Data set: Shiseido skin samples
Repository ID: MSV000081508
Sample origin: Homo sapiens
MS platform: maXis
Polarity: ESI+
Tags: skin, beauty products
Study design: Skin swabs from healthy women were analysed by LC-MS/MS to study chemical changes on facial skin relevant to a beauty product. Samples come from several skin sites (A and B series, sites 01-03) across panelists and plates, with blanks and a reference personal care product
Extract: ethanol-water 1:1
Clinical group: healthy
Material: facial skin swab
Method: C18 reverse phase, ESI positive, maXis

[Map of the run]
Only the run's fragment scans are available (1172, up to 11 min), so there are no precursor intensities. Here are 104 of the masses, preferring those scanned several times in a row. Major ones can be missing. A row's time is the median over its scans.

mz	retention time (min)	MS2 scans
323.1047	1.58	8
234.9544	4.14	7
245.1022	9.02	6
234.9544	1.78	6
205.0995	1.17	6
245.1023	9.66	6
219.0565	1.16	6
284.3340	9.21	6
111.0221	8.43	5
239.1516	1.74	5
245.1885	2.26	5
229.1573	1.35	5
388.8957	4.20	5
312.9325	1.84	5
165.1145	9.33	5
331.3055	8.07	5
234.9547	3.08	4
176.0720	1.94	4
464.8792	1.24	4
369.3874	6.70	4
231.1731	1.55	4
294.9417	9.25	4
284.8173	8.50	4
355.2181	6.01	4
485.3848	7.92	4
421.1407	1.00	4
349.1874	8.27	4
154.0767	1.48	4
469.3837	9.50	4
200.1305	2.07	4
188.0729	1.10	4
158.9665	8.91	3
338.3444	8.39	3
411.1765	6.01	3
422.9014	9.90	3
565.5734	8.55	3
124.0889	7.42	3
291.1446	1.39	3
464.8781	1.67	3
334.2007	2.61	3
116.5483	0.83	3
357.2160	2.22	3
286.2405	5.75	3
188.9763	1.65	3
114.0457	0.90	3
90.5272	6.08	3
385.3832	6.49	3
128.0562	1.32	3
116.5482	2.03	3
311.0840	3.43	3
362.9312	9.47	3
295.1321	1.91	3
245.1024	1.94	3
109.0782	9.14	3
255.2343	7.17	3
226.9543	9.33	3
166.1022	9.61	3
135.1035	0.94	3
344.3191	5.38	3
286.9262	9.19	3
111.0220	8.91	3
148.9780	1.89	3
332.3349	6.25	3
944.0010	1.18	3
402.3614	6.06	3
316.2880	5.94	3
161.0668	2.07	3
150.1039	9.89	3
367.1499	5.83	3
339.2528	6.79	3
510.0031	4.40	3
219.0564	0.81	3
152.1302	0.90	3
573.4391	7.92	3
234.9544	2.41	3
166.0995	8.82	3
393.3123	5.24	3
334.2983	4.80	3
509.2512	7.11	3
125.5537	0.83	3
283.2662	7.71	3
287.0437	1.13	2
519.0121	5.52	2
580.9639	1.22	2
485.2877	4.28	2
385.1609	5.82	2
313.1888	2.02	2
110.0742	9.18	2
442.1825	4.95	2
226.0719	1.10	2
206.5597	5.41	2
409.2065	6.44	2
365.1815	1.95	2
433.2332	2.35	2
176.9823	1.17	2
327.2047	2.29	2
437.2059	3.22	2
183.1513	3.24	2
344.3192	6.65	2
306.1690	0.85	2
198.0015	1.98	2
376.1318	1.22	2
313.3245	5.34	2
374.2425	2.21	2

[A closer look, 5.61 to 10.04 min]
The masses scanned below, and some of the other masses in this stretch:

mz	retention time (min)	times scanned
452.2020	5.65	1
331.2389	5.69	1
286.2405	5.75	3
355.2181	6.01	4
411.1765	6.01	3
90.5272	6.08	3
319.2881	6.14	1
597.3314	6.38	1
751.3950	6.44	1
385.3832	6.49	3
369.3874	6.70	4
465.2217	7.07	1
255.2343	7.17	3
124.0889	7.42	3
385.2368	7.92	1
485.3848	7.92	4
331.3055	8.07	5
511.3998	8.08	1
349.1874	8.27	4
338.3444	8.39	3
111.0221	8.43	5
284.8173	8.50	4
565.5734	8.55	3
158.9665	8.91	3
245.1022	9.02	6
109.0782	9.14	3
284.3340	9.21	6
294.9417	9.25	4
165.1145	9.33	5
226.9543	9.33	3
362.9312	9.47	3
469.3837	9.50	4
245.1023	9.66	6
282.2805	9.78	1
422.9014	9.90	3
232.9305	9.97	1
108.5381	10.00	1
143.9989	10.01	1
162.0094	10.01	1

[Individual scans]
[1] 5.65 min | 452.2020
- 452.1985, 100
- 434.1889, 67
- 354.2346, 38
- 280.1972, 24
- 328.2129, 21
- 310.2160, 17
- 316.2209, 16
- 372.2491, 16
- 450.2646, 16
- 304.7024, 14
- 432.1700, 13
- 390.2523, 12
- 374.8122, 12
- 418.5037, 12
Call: Precursor loses H2O to 434.1889. Formula candidates: C25H30N3O3S+ 0.13.

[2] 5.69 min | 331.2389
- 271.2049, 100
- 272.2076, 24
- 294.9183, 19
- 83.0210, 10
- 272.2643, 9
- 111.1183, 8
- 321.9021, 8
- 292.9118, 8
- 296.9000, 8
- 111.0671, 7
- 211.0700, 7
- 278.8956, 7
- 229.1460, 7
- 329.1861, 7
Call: Best ion formula, uncertain: C20H31N2O2+.
Peak formulas, by exact mass: 111.1183 C8H15+; 271.2049 C19H27O+ (loss of CH4N2O)

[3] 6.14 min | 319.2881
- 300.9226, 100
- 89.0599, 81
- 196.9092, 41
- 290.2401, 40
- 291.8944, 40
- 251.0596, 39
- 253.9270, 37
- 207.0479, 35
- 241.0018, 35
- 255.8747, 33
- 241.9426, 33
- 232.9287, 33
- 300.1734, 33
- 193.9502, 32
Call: Best ion formula, uncertain: C18H39O4+. This scan alone may not settle the call. Much of the strong signal is not assigned to this ion.

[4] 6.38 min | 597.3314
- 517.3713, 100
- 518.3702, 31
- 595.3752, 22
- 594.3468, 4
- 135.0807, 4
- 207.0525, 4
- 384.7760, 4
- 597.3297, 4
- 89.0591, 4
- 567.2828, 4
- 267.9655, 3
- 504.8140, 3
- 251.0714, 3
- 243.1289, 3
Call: [M+Na]+ of C26H54O11S; a weak lead is CCCCCCCCCCCCOCCOCCOCCOCCOCCOCCOCCOS(=O)(=O)O or something close to it. This scan alone may not settle the call.
Peak formulas, by exact mass: 135.0807 C9H11O+; 207.0525 C7H11O7+; 517.3713 C26H54NaO8+ (loss of SO3); 597.3297 C26H54NaO11S+ precursor

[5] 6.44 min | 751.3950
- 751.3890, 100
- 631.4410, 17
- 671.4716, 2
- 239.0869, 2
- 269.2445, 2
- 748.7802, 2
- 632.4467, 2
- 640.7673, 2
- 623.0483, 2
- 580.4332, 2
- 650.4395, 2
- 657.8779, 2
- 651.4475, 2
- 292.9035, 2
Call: No annotation.

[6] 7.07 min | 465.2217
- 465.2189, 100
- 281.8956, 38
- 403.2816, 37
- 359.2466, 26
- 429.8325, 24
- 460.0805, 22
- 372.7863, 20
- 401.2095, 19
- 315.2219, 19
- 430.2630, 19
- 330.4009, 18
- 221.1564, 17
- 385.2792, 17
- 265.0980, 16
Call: Precursor loses CH2O2 + H2O to 401.2095.

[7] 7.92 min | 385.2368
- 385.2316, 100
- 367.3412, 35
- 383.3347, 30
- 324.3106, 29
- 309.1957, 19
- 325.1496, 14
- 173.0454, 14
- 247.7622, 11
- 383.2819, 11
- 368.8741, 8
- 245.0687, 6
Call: Composition C22H34NaO4+; not identified further. Another ion of the same compound would help confirm this.

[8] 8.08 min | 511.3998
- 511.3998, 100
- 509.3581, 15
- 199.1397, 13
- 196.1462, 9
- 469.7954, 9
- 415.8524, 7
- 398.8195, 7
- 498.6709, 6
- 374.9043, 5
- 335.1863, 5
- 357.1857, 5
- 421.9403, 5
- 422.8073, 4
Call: Best ion formula, uncertain: C28H56NaO6+. Another ion of the same compound would help confirm this.

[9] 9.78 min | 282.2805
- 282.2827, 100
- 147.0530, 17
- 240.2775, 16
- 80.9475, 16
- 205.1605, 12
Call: Best ion formula, uncertain: C18H36NO+.

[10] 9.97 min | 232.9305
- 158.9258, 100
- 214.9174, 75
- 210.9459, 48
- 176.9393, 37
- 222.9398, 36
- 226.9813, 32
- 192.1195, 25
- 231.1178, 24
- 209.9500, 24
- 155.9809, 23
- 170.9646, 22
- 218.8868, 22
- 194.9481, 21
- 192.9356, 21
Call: Not annotated.

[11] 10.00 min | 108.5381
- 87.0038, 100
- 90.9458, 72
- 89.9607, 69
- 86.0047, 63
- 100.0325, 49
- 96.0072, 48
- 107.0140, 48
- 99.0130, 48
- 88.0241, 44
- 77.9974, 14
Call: Likely inorganic or metal-containing ion. This scan alone may not settle the call.

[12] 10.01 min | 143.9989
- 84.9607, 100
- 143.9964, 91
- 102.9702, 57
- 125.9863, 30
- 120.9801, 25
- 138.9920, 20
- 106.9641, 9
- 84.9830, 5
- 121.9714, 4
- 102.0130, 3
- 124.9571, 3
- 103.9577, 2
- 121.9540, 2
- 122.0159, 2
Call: Likely inorganic or metal-containing ion.

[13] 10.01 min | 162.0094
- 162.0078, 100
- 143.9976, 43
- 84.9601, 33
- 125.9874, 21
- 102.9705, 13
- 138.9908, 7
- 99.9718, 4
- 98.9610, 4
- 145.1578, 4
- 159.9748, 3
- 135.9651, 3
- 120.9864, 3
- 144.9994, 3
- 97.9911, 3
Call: Likely inorganic or metal-containing ion.

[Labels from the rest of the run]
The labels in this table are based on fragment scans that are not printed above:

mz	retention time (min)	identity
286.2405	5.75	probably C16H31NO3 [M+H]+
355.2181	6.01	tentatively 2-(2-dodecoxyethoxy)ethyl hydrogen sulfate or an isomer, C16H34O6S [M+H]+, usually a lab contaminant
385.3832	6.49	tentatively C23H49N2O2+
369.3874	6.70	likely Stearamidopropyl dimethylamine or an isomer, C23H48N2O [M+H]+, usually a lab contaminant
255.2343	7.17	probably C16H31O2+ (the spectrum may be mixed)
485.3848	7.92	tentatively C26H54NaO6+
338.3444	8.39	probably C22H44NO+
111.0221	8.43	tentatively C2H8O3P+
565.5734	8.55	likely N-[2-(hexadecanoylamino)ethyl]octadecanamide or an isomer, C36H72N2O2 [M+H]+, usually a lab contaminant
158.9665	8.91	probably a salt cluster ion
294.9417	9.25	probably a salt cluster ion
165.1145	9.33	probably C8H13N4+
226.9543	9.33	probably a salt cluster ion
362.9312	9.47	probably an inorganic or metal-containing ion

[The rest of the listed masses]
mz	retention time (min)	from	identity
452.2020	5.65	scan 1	unassigned
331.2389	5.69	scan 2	tentatively C20H31N2O2+
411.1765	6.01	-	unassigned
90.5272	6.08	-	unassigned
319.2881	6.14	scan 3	tentatively C18H39O4+ (the spectrum may be mixed)
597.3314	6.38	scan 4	tentatively CCCCCCCCCCCCOCCOCCOCCOCCOCCOCCOCCOS(=O)(=O)O or an isomer, C26H54O11S [M+Na]+, usually a lab contaminant
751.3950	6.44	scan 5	unassigned
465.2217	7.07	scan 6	unassigned
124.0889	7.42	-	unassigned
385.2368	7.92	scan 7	probably C22H34NaO4+
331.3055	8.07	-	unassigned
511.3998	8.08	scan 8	tentatively C28H56NaO6+
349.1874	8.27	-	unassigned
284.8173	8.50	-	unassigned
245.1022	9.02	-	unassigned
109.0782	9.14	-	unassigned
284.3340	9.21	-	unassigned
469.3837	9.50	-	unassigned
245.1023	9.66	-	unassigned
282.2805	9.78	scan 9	tentatively C18H36NO+
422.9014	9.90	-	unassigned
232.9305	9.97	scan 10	unassigned
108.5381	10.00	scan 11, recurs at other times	probably an inorganic or metal-containing ion (perhaps background, or a peak's tail)
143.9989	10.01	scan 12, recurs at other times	probably an inorganic or metal-containing ion (perhaps background, or a peak's tail)
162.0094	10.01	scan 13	probably an inorganic or metal-containing ion